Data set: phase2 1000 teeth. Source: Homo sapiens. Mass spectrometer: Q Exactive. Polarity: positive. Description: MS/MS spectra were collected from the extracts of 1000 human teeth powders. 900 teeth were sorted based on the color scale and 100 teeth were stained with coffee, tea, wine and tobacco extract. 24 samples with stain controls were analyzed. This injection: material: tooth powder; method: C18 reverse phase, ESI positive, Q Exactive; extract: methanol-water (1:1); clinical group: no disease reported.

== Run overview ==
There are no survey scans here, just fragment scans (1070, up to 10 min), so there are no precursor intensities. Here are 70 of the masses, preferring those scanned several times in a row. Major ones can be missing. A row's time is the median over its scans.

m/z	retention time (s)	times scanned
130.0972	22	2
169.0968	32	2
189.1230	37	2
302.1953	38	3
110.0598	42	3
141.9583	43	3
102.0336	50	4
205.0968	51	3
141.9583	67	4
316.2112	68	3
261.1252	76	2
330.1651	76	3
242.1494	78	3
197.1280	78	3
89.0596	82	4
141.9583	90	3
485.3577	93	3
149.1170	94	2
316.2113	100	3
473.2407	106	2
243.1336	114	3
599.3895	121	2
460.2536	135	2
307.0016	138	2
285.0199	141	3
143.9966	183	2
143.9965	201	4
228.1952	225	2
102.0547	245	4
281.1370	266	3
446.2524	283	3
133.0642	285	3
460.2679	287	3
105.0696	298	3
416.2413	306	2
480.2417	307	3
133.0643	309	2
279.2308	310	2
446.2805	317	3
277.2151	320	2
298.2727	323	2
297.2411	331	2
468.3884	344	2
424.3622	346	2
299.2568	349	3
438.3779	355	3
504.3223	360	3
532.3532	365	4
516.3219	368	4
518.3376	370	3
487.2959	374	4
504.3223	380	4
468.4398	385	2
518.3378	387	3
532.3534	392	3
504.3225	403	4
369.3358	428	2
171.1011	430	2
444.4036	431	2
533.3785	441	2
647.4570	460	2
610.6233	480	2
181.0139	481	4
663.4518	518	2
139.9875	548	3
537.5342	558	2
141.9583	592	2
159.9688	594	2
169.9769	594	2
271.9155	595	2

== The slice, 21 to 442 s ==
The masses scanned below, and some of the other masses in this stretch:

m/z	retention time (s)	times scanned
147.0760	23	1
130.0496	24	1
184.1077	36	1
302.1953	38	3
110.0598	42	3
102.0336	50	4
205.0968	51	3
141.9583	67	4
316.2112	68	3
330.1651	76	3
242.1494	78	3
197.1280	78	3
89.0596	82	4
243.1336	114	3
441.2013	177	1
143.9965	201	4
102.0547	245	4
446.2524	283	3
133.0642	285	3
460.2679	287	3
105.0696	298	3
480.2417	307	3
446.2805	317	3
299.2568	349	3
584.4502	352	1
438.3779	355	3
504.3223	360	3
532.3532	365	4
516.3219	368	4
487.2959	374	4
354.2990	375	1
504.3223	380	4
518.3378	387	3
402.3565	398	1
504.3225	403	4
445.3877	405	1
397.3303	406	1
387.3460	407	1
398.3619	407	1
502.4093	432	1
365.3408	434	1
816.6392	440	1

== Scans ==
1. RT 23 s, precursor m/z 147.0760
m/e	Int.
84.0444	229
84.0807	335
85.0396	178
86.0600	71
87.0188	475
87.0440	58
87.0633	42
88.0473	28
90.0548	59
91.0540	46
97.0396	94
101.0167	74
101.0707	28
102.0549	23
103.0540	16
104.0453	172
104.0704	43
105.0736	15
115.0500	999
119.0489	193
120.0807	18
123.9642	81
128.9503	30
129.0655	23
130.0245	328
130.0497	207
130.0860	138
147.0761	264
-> Ion C5H11N2O3+, likely [M+H]+ of C5H10N2O3; structure open.
Peak assignments: 84.0444 C4H6NO+ | 85.0396 C3H5N2O+ | 86.0600 C4H8NO+ | 87.0188 C2H3N2O2+ | 90.0548 C3H8NO2+ | 97.0396 C4H5N2O+ | 104.0704 C4H10NO2+ | 115.0500 C4H7N2O2+ | 130.0497 C5H8NO3+ | 147.0761 precursor

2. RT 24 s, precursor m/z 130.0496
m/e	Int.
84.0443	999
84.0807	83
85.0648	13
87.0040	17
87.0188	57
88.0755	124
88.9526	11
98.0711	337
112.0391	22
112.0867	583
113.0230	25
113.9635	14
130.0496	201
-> Comes out with scan 1, and together they fit one molecule, C5H10N2O3, as [M+H]+ there and [M+H-NH3]+ here. Without that clue: [M+H]+ of C5H7NO3, probably Pyroglutamic acid, O=C1CCC(C(=O)O)N1.

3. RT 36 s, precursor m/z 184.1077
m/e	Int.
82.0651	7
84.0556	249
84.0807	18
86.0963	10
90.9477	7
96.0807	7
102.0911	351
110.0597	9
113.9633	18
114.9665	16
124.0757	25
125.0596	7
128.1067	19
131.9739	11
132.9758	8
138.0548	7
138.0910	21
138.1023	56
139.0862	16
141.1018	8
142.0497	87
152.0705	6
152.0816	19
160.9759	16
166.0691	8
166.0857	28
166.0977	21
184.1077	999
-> Ion C8H14N3O2+, likely [M+H]+ of C8H13N3O2; structure open.
Peak assignments: 84.0556 C3H6N3+ | 84.0807 C5H10N+ | 102.0911 C5H12NO+ | 124.0757 C7H10NO+ | 128.1067 C7H14NO+ | 138.1023 C7H12N3+ | 139.0862 C7H11N2O+ | 152.0816 C7H10N3O+ | 166.0977 C8H12N3O+ | 184.1077 precursor

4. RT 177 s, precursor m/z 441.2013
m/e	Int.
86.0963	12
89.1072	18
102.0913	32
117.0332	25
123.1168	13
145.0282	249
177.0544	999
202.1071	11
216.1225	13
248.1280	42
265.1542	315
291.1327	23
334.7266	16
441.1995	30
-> [M+H]+ of C24H28N2O6. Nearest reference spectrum Diferuloyl putrescine, COc1cc(C=CC(=O)NCCCCNC(=O)C=Cc2ccc(O)c(OC)c2)ccc1O; the fit is partial, so an isomer is as likely. (Phenols).
Peak assignments: 117.0332 C8H5O+ | 145.0282 C9H5O2+ | 177.0544 C10H9O3+ | 248.1280 C14H18NO3+ | 265.1542 C14H21N2O3+ | 441.1995 precursor

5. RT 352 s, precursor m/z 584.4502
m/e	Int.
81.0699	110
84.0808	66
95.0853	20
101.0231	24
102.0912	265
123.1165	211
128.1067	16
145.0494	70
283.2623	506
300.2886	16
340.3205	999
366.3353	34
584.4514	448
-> Ion C33H62NO7+, likely [M+H]+ of C33H61NO7; structure open.
Peak assignments: 81.0699 C6H9+ | 84.0808 C5H10N+ | 102.0912 C5H12NO+ | 123.1165 C9H15+ | 145.0494 C6H9O4+ | 283.2623 C18H35O2+ | 340.3205 C21H42NO2+ | 584.4514 precursor
Chance of each structure for C33H61NO7 [M+H]+: CCCCCCCCCCCCCCCC(=O)OCCN1C(C)(C)CC(OC(=O)CCC(=O)OCCO)CC1(C)C (in silico) 19% | not listed 81%

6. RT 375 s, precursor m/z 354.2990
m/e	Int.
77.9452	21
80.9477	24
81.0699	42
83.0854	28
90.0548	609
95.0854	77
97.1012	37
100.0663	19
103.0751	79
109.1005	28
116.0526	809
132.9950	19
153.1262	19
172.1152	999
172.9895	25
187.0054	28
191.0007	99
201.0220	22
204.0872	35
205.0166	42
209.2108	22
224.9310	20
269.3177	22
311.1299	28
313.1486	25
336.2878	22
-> Ion C21H40NO3+, likely [M+H]+ of C21H39NO3; structure open. Much of the strong signal is not assigned to this ion.

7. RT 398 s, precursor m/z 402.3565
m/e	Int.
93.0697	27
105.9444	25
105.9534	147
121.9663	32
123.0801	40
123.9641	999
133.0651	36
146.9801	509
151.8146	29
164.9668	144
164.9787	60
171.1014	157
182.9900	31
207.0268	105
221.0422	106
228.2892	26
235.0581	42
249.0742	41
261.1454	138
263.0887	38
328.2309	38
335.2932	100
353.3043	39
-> Best ion formula, uncertain: C23H48NO4+. Much of the strong signal is not assigned to this ion.

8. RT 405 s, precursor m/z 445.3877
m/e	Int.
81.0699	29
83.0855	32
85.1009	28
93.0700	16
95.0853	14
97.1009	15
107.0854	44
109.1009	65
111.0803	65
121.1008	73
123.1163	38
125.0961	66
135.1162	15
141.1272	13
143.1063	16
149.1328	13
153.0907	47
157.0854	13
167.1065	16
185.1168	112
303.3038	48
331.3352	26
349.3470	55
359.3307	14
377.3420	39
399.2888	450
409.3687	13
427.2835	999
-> Small ions: 125.0961 C8H13O+, 121.1008 C9H13+, 111.0803 C7H11O+, 109.1009 C8H13+.

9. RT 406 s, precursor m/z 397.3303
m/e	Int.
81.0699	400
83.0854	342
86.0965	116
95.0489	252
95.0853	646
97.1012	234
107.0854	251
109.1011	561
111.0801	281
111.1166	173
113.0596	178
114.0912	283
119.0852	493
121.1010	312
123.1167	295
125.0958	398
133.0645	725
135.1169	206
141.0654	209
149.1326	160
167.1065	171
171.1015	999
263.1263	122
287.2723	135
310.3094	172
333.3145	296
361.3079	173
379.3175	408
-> C24H45O4+ fits the precursor's mass; [M+H]+ of C24H44O4. Structure not assigned.
Peak assignments: 81.0699 C6H9+ | 83.0854 C6H11+ | 95.0489 C6H7O+ | 95.0853 C7H11+ | 97.1012 C7H13+ | 107.0854 C8H11+ | 109.1011 C8H13+ | 111.0801 C7H11O+ | 111.1166 C8H15+ | 113.0596 C6H9O2+ | 119.0852 C9H11+ | 121.1010 C9H13+ | 123.1167 C9H15+ | 125.0958 C8H13O+ | 133.0645 C9H9O+ | 135.1169 C10H15+ | 149.1326 C11H17+ | 167.1065 C10H15O2+ | 171.1015 C9H15O3+ | 287.2723 C21H35+ | 333.3145 C23H41O+ | 361.3079 C24H41O2+

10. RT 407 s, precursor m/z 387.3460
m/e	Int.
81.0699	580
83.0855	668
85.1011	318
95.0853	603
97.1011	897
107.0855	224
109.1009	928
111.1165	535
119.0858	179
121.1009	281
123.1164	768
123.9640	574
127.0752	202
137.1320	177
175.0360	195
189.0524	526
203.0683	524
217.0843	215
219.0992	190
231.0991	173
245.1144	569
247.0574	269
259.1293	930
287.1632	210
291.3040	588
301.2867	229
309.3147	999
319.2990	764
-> Ion formula C23H47O4+; adduct and structure open.
Peak assignments: 81.0699 C6H9+ | 83.0855 C6H11+ | 85.1011 C6H13+ | 95.0853 C7H11+ | 97.1011 C7H13+ | 107.0855 C8H11+ | 109.1009 C8H13+ | 111.1165 C8H15+ | 119.0858 C9H11+ | 121.1009 C9H13+ | 123.1164 C9H15+ | 127.0752 C7H11O2+ | 137.1320 C10H17+ | 291.3040 C21H39+ | 309.3147 C21H41O+ | 319.2990 C22H39O+

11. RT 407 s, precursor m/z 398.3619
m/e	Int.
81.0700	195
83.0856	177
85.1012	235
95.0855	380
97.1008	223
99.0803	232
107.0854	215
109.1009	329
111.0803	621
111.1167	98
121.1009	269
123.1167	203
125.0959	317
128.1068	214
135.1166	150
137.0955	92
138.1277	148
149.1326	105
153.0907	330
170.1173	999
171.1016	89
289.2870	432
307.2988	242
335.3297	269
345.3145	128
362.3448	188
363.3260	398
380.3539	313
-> Ion C24H48NO3+, likely [M+H]+ of C24H47NO3; structure open.
Peak assignments: 81.0700 C6H9+ | 83.0856 C6H11+ | 85.1012 C6H13+ | 95.0855 C7H11+ | 97.1008 C7H13+ | 99.0803 C6H11O+ | 107.0854 C8H11+ | 109.1009 C8H13+ | 111.0803 C7H11O+ | 111.1167 C8H15+ | 121.1009 C9H13+ | 123.1167 C9H15+ | 125.0959 C8H13O+ | 128.1068 C7H14NO+ | 135.1166 C10H15+ | 137.0955 C9H13O+ | 138.1277 C9H16N+ | 149.1326 C11H17+ | 153.0907 C9H13O2+ | 170.1173 C9H16NO2+ | 171.1016 C9H15O3+ | 289.2870 C21H37+ | 307.2988 C21H39O+ | 335.3297 C23H43O+ | 345.3145 C24H41O+ | 363.3260 C24H43O2+

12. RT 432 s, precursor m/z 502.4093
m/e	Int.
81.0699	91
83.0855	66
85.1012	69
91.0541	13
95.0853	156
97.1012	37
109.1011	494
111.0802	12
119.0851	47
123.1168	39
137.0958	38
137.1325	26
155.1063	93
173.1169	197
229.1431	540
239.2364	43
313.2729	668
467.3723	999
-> Ion formula C28H56NO6+; adduct and structure open. Likely class: Glycerolipids.
Peak assignments: 81.0699 C6H9+ | 83.0855 C6H11+ | 85.1012 C6H13+ | 95.0853 C7H11+ | 109.1011 C8H13+ | 119.0851 C9H11+ | 155.1063 C9H15O2+ | 173.1169 C9H17O3+ | 229.1431 C12H21O4+ | 239.2364 C16H31O+ | 313.2729 C19H37O3+ | 467.3723 C28H51O5+

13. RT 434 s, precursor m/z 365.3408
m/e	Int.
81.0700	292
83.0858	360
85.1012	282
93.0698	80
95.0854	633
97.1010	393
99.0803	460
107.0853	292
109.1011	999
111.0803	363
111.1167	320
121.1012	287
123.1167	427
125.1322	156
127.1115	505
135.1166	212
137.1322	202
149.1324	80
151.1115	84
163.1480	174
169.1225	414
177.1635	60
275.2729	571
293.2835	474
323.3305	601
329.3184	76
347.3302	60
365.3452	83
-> Tentatively the lipid FA 24:2 (C24H44O2, [M+H]+).
Peak assignments: 81.0700 C6H9+ | 83.0858 C6H11+ | 85.1012 C6H13+ | 93.0698 C7H9+ | 95.0854 C7H11+ | 97.1010 C7H13+ | 99.0803 C6H11O+ | 107.0853 C8H11+ | 109.1011 C8H13+ | 111.0803 C7H11O+ | 111.1167 C8H15+ | 121.1012 C9H13+ | 123.1167 C9H15+ | 125.1322 C9H17+ | 127.1115 C8H15O+ | 135.1166 C10H15+ | 137.1322 C10H17+ | 149.1324 C11H17+ | 151.1115 C10H15O+ | 163.1480 C12H19+ | 169.1225 C10H17O2+ | 177.1635 C13H21+ | 275.2729 C20H35+ | 293.2835 C20H37O+ | 323.3305 C22H43O+ | 329.3184 C24H41+ | 347.3302 C24H43O+

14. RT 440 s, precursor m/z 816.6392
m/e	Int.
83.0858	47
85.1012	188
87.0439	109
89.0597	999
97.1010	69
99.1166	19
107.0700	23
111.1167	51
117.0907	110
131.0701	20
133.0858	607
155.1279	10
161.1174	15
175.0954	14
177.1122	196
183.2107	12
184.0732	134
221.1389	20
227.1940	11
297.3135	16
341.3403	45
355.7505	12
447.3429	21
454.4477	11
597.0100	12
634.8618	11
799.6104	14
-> Ion C42H90NO13+, likely [M+NH4]+ of C42H86O13; structure open. Likely class: Organooxygen compounds.
Peak assignments: 83.0858 C6H11+ | 85.1012 C6H13+ | 87.0439 C4H7O2+ | 89.0597 C4H9O2+ | 97.1010 C7H13+ | 111.1167 C8H15+ | 117.0907 C6H13O2+ | 133.0858 C6H13O3+ | 177.1122 C8H17O4+ | 341.3403 C22H45O2+

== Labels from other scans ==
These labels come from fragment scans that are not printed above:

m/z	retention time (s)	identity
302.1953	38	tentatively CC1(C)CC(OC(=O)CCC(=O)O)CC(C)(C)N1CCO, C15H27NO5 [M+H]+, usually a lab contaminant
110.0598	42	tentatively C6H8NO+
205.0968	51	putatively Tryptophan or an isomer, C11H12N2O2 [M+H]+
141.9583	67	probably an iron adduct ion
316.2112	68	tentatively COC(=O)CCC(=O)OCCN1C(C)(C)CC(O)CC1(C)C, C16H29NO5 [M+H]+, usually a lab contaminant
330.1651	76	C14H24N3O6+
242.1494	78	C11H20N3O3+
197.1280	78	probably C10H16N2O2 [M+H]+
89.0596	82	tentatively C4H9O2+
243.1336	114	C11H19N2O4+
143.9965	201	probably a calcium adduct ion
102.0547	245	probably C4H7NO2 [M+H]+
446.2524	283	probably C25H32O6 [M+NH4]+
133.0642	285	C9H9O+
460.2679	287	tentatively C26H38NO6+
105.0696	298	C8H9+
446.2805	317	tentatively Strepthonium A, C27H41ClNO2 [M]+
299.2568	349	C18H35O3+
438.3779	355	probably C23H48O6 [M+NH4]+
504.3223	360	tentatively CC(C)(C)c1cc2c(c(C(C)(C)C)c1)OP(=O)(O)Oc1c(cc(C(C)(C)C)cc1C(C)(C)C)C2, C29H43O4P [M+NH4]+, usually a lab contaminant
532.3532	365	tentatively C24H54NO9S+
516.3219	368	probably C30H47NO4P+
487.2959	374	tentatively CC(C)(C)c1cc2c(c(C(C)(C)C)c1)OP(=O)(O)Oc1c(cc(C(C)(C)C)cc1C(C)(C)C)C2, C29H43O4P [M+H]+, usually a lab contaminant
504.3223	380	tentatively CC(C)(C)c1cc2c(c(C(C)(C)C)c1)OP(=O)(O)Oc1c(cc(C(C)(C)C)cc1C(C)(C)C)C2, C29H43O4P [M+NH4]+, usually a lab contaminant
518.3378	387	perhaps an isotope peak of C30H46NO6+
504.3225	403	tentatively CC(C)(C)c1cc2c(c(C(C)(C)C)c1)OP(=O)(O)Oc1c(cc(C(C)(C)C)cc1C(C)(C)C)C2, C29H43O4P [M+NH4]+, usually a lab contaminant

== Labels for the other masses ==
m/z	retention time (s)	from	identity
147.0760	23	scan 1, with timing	probably [M+NH4]+ of the molecule that gives 130.0496 (likely Pyroglutamic acid)
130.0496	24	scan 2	likely Pyroglutamic acid, C5H7NO3 [M+H]+
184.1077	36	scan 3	probably C8H13N3O2 [M+H]+
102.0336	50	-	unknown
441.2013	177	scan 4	tentatively Diferuloyl putrescine or an isomer, C24H28N2O6 [M+H]+
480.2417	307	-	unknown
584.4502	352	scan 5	probably C33H61NO7 [M+H]+
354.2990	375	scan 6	probably C21H39NO3 [M+H]+ (the spectrum may be mixed)
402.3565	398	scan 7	tentatively C23H48NO4+ (the spectrum may be mixed)
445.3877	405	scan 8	unknown
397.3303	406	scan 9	probably C24H44O4 [M+H]+
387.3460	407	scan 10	C23H47O4+
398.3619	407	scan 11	probably C24H47NO3 [M+H]+
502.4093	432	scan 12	C28H56NO6+
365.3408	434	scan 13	tentatively FA 24:2, C24H44O2 [M+H]+
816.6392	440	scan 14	probably C42H86O13 [M+NH4]+

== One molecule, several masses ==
- At 24 s, 2 masses probably come from one molecule, likely Pyroglutamic acid (C5H7NO3): 130.0496 [M+H]+ and 147.0760 [M+NH4]+.